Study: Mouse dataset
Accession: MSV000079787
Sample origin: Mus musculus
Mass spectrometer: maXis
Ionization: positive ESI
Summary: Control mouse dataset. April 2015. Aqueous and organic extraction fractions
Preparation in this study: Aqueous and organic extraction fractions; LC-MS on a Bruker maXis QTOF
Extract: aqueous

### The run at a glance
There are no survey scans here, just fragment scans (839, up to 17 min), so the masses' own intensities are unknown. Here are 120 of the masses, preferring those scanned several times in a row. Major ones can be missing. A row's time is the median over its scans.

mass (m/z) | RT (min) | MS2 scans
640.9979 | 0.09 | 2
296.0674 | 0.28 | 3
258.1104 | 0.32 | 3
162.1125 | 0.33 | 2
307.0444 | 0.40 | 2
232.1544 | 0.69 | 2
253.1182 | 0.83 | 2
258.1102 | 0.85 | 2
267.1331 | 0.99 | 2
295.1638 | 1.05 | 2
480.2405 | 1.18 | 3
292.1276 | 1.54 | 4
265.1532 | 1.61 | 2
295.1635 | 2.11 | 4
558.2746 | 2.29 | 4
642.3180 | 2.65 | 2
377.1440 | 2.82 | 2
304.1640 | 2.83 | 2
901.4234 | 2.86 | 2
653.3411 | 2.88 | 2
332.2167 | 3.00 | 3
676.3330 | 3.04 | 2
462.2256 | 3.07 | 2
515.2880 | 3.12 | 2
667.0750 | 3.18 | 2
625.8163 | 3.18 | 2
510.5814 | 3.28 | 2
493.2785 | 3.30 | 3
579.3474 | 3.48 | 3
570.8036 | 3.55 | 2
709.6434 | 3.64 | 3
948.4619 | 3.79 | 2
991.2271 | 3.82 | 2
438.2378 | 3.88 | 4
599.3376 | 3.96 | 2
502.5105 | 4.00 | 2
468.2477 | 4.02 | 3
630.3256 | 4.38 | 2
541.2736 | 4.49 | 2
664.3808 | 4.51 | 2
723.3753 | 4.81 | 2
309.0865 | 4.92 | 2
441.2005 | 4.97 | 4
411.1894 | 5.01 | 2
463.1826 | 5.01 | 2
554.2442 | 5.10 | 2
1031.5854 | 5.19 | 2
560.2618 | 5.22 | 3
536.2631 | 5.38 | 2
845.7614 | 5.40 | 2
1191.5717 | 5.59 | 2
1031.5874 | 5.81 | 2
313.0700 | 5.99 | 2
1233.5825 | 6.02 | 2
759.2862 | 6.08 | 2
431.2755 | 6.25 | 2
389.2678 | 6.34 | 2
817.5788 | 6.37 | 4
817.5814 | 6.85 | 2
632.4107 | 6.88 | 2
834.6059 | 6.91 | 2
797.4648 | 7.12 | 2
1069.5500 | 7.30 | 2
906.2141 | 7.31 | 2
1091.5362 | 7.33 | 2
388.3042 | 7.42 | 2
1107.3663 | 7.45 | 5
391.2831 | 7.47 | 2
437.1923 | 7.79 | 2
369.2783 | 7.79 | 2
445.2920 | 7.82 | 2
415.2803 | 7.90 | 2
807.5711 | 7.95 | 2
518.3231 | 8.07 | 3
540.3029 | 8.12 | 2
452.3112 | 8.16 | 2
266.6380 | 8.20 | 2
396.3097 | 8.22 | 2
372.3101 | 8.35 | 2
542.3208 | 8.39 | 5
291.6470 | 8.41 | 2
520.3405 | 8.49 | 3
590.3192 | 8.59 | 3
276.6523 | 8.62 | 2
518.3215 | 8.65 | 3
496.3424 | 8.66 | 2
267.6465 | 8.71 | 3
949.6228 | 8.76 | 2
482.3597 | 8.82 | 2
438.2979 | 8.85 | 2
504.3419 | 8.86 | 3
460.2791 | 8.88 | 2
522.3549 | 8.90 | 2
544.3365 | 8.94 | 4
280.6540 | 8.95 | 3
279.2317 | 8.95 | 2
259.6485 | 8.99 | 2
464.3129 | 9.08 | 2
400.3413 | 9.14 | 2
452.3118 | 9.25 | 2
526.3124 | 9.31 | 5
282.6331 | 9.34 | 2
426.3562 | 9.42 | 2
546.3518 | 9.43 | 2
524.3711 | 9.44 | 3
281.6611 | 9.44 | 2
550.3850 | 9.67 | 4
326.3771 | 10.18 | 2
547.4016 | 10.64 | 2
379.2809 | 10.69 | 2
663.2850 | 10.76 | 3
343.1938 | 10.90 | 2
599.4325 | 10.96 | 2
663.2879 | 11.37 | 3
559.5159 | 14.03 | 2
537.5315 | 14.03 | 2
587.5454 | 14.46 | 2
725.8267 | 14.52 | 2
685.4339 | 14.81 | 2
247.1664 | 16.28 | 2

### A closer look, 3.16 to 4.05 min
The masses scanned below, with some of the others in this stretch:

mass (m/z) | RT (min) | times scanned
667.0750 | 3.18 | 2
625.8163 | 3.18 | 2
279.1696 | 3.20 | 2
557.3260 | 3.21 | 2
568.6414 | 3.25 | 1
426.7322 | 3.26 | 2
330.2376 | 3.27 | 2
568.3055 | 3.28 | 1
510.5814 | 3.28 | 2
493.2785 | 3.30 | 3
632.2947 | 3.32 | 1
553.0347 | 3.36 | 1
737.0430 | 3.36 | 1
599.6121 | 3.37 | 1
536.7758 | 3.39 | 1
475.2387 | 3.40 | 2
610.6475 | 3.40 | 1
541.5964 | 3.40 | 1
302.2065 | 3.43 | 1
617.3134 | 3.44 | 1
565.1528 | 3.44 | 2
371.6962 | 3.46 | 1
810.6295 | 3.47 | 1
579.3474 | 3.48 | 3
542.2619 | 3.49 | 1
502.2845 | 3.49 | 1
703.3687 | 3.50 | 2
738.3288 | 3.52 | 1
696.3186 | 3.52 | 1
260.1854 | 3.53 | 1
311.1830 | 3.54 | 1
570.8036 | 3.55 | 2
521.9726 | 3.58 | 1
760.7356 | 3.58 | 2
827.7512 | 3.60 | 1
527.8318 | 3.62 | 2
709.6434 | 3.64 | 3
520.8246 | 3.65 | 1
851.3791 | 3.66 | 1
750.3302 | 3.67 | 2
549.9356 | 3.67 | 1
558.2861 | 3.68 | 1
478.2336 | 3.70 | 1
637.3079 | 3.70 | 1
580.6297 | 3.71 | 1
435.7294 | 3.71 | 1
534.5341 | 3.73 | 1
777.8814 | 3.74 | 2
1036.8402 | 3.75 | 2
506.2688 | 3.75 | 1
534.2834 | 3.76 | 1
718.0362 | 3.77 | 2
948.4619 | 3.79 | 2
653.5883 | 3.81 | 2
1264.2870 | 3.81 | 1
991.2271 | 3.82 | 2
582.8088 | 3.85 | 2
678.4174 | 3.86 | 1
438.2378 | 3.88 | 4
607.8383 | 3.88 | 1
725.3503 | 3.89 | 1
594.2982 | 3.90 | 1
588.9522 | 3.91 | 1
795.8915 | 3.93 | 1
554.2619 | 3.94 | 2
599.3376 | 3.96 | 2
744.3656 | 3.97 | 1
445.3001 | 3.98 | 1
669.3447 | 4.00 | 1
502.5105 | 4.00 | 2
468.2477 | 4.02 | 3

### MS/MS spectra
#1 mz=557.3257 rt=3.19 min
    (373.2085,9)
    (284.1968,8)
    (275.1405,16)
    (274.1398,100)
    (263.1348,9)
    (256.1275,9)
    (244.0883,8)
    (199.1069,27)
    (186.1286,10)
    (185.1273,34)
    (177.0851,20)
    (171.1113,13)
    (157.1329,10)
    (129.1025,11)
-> C25H45N6O8+; most likely C25H44N6O8 as [M+H]+. No structure assigned. Estimated probability 0.94. Likely class: Polypeptides.
Peaks:
256.1275: C11H18N3O4+
199.1069: C9H15N2O3+
185.1273: C9H17N2O2+
171.1113: C8H15N2O2+
157.1329: C8H17N2O+

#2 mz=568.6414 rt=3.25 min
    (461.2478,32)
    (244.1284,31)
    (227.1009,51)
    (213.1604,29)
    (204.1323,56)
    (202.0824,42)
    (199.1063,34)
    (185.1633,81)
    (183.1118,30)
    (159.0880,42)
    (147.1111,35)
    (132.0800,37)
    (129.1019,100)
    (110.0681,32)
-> Fragments with one fitting formula: 147.1111 C6H15N2O2+, 132.0800 C9H10N+.

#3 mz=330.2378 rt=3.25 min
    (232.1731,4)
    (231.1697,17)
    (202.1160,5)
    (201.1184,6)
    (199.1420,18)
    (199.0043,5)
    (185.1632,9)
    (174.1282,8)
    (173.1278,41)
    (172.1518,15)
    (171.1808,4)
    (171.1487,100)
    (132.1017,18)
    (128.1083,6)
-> C16H32N3O4+; most likely C16H31N3O4 as [M+H]+. No structure assigned. Estimated probability 0.86.
Chance of each structure for C16H31N3O4 [M+H]+:
Val-Val-Ile, CCC(C)C(NC(=O)C(NC(=O)C(N)C(C)C)C(C)C)C(=O)O, p=40%
COC(=O)C(NC(=O)C(NC(=O)C(N)C(C)C)C(C)C)C(C)C, p=6%
something else, p=54%
Peaks:
231.1697: C11H23N2O3+
199.1420: C10H19N2O2+
185.1632: C10H21N2O+
173.1278: C8H17N2O2+
171.1487: C9H19N2O+
132.1017: C6H14NO2+

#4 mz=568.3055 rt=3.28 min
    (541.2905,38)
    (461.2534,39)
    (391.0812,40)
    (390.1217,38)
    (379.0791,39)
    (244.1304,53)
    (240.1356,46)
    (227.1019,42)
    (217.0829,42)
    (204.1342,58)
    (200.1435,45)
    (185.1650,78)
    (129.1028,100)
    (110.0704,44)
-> Fragments with one fitting formula: 110.0704 C5H8N3+.

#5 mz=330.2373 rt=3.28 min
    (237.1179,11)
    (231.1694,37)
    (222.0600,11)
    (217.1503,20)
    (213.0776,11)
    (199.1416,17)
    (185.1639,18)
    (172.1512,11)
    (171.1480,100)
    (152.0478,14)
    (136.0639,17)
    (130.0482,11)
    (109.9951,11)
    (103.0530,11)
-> Composition C16H32N3O4+; not identified further. Estimated probability 0.95.
Chance of each structure for C16H31N3O4 [M+H]+:
Val-Val-Ile, CCC(C)C(NC(=O)C(NC(=O)C(N)C(C)C)C(C)C)C(=O)O, p=34%
COC(=O)C(NC(=O)C(NC(=O)C(N)C(C)C)C(C)C)C(C)C, p=5%
something else, p=61%
Peaks:
231.1694: C11H23N2O3+
185.1639: C10H21N2O+
171.1480: C9H19N2O+
152.0478: C11H6N+
103.0530: C8H7+

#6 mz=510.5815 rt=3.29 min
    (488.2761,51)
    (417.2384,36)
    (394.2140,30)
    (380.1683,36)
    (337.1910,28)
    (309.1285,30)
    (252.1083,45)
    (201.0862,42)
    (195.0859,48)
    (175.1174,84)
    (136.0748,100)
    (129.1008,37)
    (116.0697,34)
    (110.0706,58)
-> Fragments with one fitting formula: 116.0697 C5H10NO2+, 110.0706 C5H8N3+.

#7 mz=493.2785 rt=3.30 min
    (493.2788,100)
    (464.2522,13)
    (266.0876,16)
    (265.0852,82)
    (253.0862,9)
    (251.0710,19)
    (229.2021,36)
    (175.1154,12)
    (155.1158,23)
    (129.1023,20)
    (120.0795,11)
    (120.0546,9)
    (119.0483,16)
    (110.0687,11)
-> C28H37N4O4+; most likely C28H36N4O4 as [M+H]+. No structure assigned. A better scan would help confirm this. Estimated probability 0.87.
Chance of each structure for C28H36N4O4 [M+H]+:
O=C1C2c3cc(ccc3OC2c2ccc(O)cc2)C2CC(O)=NCCCN1CCCCNCCCN2, p=22%
O=C1CC2NCCCNCCCCN(CCCN1)C(=O)C=Cc1ccc(O)c(c1)Oc1ccc2cc1, p=12%
O=C1CC2NCCCNCCCCN(CCCN1)C(=O)C1c3c(cccc32)OC1c1ccc(O)cc1, p=12%
something else, p=54%
Peaks:
493.2788: C28H37N4O4+ (precursor)
464.2522: C27H34N3O4+
265.0852: C17H13O3+
253.0862: C19H11N+•
229.2021: C11H25N4O+
120.0795: C8H10N+
120.0546: C6H6N3+
119.0483: C8H7O+

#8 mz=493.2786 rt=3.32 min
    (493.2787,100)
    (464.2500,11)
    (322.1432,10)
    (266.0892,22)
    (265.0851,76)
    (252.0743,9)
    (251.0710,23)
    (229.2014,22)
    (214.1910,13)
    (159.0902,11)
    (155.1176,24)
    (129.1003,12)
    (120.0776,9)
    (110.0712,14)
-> C28H37N4O4+; most likely C28H36N4O4 as [M+H]+. No structure assigned. Estimated probability 0.90.
Chance of each structure for C28H36N4O4 [M+H]+:
O=C1C2c3cc(ccc3OC2c2ccc(O)cc2)C2CC(O)=NCCCN1CCCCNCCCN2, p=27%
O=C1CC2NCCCNCCCCN(CCCN1)C(=O)C=Cc1ccc(O)c(c1)Oc1ccc2cc1, p=15%
O=C1CC2NCCCNCCCCN(CCCN1)C(=O)C1c3c(cccc32)OC1c1ccc(O)cc1, p=14%
something else, p=44%
Peaks:
493.2787: C28H37N4O4+ (precursor)
464.2500: C27H34N3O4+
322.1432: C20H20NO3+
265.0851: C17H13O3+
229.2014: C11H25N4O+
214.1910: C11H24N3O+
159.0902: C10H11N2+
155.1176: C8H15N2O+
110.0712: C5H8N3+

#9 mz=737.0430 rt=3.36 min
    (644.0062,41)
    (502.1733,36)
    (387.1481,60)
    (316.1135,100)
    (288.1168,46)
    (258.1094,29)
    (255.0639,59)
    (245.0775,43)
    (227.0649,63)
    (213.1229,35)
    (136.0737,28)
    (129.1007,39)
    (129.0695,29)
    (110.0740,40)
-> Fragments with one fitting formula: 129.0695 C10H9+.

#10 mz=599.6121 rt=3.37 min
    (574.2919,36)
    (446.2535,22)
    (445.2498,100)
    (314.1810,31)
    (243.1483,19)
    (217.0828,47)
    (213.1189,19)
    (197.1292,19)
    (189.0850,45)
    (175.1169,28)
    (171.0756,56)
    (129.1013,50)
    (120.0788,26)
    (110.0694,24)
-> Fragments with one fitting formula: 171.0756 C7H11N2O3+.

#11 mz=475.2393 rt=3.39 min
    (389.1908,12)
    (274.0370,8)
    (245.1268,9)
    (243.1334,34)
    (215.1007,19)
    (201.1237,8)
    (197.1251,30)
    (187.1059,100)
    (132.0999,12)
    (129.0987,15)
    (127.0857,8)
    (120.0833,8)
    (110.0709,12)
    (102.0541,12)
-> Tentative composition C20H35N4O9+. Estimated probability 0.52.
Peaks:
389.1908: C17H29N2O8+
245.1268: C14H17N2O2+
243.1334: C11H19N2O4+
215.1007: C9H15N2O4+
187.1059: C8H15N2O3+
127.0857: C6H11N2O+
110.0709: C5H8N3+
102.0541: C4H8NO2+

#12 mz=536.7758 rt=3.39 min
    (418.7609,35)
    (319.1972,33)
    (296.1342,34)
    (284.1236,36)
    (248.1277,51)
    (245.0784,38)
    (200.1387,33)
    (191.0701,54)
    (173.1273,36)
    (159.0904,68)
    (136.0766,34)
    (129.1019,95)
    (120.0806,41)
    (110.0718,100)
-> Fragments with one fitting formula: 159.0904 C10H11N2+, 120.0806 C8H10N+.

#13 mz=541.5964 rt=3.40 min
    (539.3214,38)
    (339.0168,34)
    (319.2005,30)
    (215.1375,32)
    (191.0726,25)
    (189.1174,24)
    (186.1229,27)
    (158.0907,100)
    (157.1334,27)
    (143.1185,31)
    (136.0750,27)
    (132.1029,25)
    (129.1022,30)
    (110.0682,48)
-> Fragments with one fitting formula: 158.0907 C6H12N3O2+, 157.1334 C8H17N2O+.

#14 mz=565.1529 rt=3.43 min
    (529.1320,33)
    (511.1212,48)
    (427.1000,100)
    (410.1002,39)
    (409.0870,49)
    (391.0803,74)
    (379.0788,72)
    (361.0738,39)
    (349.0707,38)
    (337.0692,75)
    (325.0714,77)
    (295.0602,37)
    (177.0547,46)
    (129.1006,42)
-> Neutral losses: 2 H2O to 529.1320, 3 H2O to 511.1212.

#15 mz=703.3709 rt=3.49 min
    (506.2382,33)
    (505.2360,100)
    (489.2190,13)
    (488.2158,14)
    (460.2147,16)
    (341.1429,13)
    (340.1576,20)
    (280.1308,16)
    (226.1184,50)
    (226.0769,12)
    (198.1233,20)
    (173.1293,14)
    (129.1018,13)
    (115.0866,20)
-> Fragments with one fitting formula: 115.0866 C5H11N2O+.

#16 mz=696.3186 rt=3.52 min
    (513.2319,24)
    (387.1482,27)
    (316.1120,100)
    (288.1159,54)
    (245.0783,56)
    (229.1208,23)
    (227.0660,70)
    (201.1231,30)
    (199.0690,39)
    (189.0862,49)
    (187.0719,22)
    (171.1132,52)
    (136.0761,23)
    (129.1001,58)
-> No annotation.

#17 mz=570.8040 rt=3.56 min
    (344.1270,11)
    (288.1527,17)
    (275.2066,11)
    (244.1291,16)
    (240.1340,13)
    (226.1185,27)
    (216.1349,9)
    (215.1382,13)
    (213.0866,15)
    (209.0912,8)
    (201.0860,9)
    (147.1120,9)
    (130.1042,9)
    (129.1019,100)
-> Fragments with one fitting formula: 147.1120 C6H15N2O2+.

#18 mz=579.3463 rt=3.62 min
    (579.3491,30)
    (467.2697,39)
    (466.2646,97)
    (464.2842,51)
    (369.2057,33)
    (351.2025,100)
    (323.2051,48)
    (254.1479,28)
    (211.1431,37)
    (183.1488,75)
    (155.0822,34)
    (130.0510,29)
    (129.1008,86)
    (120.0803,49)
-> C28H47N6O7+; most likely C28H46N6O7 as [M+H]+. No structure assigned. A better scan would help confirm this. Estimated probability 0.71.
Peaks:
579.3491: C28H47N6O7+ (precursor)
466.2646: C22H36N5O6+
464.2842: C23H38N5O5+
254.1479: C12H20N3O3+
211.1431: C11H19N2O2+
183.1488: C10H19N2O+
130.0510: C8H6N2+•
120.0803: C8H10N+

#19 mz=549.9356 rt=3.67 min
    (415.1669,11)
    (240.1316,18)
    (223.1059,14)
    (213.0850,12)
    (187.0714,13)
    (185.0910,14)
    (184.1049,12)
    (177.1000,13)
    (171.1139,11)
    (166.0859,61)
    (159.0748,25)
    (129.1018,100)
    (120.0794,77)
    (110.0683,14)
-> Fragments with one fitting formula: 159.0748 C6H11N2O3+, 120.0794 C8H10N+. Formula candidates: C11H15BrN5O12P2+ 0.10.

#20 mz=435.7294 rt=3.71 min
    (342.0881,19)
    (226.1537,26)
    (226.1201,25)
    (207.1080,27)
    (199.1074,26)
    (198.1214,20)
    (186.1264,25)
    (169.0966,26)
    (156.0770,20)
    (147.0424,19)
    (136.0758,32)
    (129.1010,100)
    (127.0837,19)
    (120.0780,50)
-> Fragments with one fitting formula: 136.0758 C8H10NO+.

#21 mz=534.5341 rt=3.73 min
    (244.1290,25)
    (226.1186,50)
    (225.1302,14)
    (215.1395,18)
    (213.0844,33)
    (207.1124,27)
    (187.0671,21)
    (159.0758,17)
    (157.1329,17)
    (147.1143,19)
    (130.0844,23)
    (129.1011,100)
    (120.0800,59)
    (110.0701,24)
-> Fragments with one fitting formula: 159.0758 C6H11N2O3+, 157.1329 C8H17N2O+, 120.0800 C8H10N+, 110.0701 C5H8N3+.

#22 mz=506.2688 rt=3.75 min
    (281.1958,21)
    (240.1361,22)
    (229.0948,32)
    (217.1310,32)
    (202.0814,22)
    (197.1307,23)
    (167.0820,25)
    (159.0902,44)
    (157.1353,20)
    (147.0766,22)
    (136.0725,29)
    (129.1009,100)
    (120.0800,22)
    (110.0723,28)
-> Fragments with one fitting formula: 159.0902 C10H11N2+, 120.0800 C8H10N+.

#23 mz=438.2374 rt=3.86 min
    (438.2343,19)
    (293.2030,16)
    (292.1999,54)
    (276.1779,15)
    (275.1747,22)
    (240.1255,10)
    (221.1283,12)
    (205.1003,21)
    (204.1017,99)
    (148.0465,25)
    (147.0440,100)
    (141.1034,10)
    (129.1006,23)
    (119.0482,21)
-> Likely Dicoumaroyl Spermidine, O=C(C=Cc1ccc(O)cc1)NCCCCNCCCNC(=O)C=Cc1ccc(O)cc1 (C25H31N3O4, [M+H]+). Estimated probability 0.75.
Chance of each structure for C25H31N3O4 [M+H]+:
Dicoumaroyl Spermidine, O=C(C=Cc1ccc(O)cc1)NCCCCNCCCNC(=O)C=Cc1ccc(O)cc1, p=75%
O=C1CC(c2ccc(O)cc2)NCCCN(C(=O)C=Cc2ccc(O)cc2)CCCCN1, p=7%
something else, p=18%
Peaks:
438.2343: C25H32N3O4+ (precursor)
292.1999: C16H26N3O2+
275.1747: C16H23N2O2+
221.1283: C12H17N2O2+
205.1003: C16H13+
204.1017: C12H14NO2+
147.0440: C9H7O2+ coumaroyl acylium
119.0482: C8H7O+

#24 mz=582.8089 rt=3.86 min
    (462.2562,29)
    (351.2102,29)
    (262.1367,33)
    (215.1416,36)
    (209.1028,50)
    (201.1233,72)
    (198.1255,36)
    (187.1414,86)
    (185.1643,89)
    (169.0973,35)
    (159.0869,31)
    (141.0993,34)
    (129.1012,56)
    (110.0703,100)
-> Fragments with one fitting formula: 110.0703 C5H8N3+.

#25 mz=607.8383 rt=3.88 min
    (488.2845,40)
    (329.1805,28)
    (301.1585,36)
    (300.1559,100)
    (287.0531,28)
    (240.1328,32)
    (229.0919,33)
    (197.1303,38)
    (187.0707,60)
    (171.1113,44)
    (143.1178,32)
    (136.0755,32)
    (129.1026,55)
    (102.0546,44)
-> Fragments with one fitting formula: 143.1178 C7H15N2O+, 136.0755 C8H10NO+, 102.0546 C4H8NO2+.

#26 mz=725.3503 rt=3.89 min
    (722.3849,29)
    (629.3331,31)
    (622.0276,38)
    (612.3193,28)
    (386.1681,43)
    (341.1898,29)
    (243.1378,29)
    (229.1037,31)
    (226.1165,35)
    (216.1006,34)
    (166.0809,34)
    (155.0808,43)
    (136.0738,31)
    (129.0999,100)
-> Fragments with one fitting formula: 155.0808 C7H11N2O2+.

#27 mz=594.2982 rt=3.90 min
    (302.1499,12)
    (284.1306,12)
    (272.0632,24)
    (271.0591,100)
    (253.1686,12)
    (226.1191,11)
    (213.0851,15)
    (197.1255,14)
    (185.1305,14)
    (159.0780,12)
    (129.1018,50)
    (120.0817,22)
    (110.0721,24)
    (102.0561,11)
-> Unknown.

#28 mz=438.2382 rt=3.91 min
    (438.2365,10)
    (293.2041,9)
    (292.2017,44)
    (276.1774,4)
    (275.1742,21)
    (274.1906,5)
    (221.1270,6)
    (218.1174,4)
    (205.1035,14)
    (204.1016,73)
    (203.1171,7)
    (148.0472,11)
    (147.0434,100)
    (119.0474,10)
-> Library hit: Dicoumaroyl Spermidine; C25H31N3O4; [M+H]+; O=C(C=Cc1ccc(O)cc1)NCCCCNCCCNC(=O)C=Cc1ccc(O)cc1. Regioisomers cannot be ruled out by MS2. Compound class: Benzenoids / Benzene and substituted derivatives.
Peaks:
438.2365: C25H32N3O4+ (precursor)
275.1742: C16H23N2O2+
274.1906: C16H24N3O+
221.1270: C12H17N2O2+
204.1016: C12H14NO2+
203.1171: C12H15N2O+
147.0434: C9H7O2+ coumaroyl acylium

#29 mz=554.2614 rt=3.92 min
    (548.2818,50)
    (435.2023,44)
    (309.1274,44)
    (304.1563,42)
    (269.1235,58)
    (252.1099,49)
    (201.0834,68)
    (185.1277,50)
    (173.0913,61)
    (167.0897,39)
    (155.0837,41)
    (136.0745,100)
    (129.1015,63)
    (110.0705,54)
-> Fragments with one fitting formula: 110.0705 C5H8N3+.

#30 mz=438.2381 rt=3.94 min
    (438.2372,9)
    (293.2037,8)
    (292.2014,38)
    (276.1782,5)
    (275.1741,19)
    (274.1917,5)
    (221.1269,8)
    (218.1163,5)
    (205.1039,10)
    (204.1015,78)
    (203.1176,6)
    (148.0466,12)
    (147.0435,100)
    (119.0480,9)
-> Neutral formula C25H31N3O4 ([M+H]+); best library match Dicoumaroyl Spermidine, SMILES O=C(C=Cc1ccc(O)cc1)NCCCCNCCCNC(=O)C=Cc1ccc(O)cc1. (Benzenoids / Benzene and substituted derivatives).
Peaks:
438.2372: C25H32N3O4+ (precursor)
292.2014: C16H26N3O2+
275.1741: C16H23N2O2+
221.1269: C12H17N2O2+
204.1015: C12H14NO2+
203.1176: C12H15N2O+
147.0435: C9H7O2+ coumaroyl acylium
119.0480: C8H7O+

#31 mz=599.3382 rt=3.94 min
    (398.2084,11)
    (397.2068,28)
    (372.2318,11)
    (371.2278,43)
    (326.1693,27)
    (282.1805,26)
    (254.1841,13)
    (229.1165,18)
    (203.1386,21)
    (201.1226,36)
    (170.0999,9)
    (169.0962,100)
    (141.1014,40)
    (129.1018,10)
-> C27H47N6O9+; most likely C27H46N6O9 as [M+H]+. No structure assigned. Estimated probability 0.97. Likely class: Polypeptides.
Peaks:
397.2068: C18H29N4O6+
326.1693: C15H24N3O5+
282.1805: C14H24N3O3+
254.1841: C13H24N3O2+
229.1165: C10H17N2O4+
203.1386: C9H19N2O3+
201.1226: C9H17N2O3+
169.0962: C8H13N2O2+
141.1014: C7H13N2O+

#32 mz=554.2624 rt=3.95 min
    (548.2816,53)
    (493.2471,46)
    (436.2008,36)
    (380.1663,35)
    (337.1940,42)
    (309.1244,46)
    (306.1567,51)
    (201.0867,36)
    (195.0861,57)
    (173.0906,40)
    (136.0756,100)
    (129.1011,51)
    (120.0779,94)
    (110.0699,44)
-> Fragments with one fitting formula: 173.0906 C7H13N2O3+, 136.0756 C8H10NO+, 110.0699 C5H8N3+.

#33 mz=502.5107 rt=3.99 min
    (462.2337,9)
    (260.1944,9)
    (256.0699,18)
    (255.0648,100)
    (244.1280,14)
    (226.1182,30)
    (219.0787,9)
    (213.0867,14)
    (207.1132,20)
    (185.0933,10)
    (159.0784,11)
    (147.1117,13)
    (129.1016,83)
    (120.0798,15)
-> Fragments with one fitting formula: 147.1117 C6H15N2O2+, 120.0798 C8H10N+.

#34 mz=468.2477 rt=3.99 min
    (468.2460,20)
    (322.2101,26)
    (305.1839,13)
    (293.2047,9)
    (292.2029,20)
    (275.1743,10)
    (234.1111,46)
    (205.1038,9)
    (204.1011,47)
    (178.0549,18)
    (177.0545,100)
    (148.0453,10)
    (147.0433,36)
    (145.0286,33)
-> Tentatively COc1cc(C=CC(=O)NCCCCN(CCCN)C(=O)C=Cc2ccc(O)cc2)ccc1O or a related isomer (C26H33N3O5, [M+H]+). Estimated probability 0.53. Likely class: Cinnamic acids and derivatives.
Chance of each structure for C26H33N3O5 [M+H]+:
COc1cc(C=CC(=O)NCCCCN(CCCN)C(=O)C=Cc2ccc(O)cc2)ccc1O, p=12%
COc1cc(C=CC(=O)NCCCCNCCCNC(=O)C=Cc2ccc(O)cc2)ccc1O, p=11%
COc1cc(C=CC(=O)N(CCCCN)CCCNC(=O)C=Cc2ccc(O)cc2)ccc1O, p=10%
COc1cc(C=CC(=O)NCCCNCCCCNC(=O)C=Cc2ccc(O)cc2)ccc1O, p=5%
something else, p=62%
Peaks:
468.2460: C26H34N3O5+ (precursor)
322.2101: C17H28N3O3+
305.1839: C17H25N2O3+
292.2029: C21H26N+
275.1743: C16H23N2O2+
234.1111: C13H16NO3+
204.1011: C12H14NO2+
177.0545: C10H9O3+
147.0433: C9H7O2+
145.0286: C9H5O2+

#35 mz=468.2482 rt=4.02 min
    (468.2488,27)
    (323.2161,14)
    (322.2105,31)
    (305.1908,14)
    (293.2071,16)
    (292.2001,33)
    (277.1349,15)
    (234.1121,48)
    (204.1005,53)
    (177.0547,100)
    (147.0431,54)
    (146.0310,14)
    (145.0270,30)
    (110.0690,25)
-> Tentatively COc1cc(C=CC(=O)NCCCCNCCCNC(=O)C=Cc2ccc(O)cc2)ccc1O or a related isomer (C26H33N3O5, [M+H]+). Estimated probability 0.52.
Chance of each structure for C26H33N3O5 [M+H]+:
COc1cc(C=CC(=O)NCCCCNCCCNC(=O)C=Cc2ccc(O)cc2)ccc1O, p=6%
COc1cc(C=CC(=O)NCCCNCCCCNC(=O)C=Cc2ccc(O)cc2)ccc1O, p=5%
COc1cc(C=CC(=O)N(CCCCN)CCCNC(=O)C=Cc2ccc(O)cc2)ccc1O, p=4%
COc1cc(C=CC(=O)N(CCCN)CCCCNC(=O)C=Cc2ccc(O)cc2)ccc1O, p=4%
COc1cc(C=CC(=O)NCCCN(CCCCN)C(=O)C=Cc2ccc(O)cc2)ccc1O, p=3%
something else, p=78%
Peaks:
468.2488: C26H34N3O5+ (precursor)
322.2105: C17H28N3O3+
292.2001: C16H26N3O2+
234.1121: C13H16NO3+
204.1005: C12H14NO2+
177.0547: C10H9O3+
147.0431: C9H7O2+
145.0270: C9H5O2+

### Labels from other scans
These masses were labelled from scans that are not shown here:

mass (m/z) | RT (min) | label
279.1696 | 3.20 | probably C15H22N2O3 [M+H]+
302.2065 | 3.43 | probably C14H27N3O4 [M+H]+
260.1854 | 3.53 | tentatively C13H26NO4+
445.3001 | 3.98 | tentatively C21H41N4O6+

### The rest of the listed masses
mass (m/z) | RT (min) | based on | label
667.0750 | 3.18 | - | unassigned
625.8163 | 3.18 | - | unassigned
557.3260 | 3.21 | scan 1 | probably C25H44N6O8 [M+H]+
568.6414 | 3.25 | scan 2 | unassigned
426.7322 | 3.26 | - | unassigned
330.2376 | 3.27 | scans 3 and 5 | probably C16H31N3O4 [M+H]+
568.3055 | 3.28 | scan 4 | unassigned
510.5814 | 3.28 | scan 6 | unassigned
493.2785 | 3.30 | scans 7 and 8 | probably C28H36N4O4 [M+H]+
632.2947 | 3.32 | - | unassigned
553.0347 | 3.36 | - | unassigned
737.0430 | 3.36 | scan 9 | unassigned
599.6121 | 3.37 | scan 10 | unassigned
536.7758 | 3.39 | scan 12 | unassigned
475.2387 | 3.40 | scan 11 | tentatively C20H35N4O9+
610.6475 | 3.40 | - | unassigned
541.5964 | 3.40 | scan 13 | unassigned
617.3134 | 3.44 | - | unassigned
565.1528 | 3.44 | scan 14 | unassigned
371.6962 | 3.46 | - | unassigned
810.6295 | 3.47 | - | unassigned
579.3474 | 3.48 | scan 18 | probably C28H46N6O7 [M+H]+
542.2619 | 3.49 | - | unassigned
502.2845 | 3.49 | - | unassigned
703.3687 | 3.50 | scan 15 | unassigned
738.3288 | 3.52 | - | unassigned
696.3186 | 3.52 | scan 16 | unassigned
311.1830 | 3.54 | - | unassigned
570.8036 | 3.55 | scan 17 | unassigned
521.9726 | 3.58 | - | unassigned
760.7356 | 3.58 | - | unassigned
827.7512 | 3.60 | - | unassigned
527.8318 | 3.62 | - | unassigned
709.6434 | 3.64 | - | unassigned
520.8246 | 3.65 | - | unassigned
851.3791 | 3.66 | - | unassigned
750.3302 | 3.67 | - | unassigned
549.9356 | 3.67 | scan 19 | unassigned
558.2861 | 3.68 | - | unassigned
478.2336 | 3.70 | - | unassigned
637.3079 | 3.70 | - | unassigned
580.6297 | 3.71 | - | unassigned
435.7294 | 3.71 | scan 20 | unassigned
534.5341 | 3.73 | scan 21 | unassigned
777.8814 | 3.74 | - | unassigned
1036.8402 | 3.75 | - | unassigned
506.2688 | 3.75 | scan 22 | unassigned
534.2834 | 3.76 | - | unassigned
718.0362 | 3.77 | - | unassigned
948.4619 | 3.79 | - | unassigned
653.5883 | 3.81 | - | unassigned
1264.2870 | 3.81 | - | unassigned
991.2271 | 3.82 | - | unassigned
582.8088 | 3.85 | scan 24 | unassigned
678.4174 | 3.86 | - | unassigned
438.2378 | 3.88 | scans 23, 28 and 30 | likely Dicoumaroyl Spermidine, C25H31N3O4 [M+H]+
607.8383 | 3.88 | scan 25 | unassigned
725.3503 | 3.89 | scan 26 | unassigned
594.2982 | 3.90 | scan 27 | unassigned
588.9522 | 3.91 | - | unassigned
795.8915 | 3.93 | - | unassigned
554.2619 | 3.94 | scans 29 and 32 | unassigned
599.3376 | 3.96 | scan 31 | probably C27H46N6O9 [M+H]+
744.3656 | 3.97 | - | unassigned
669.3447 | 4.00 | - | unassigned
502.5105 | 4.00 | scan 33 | unassigned
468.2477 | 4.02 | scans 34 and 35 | tentatively COc1cc(C=CC(=O)NCCCCN(CCCN)C(=O)C=Cc2ccc(O)cc2)ccc1O or an isomer, C26H33N3O5 [M+H]+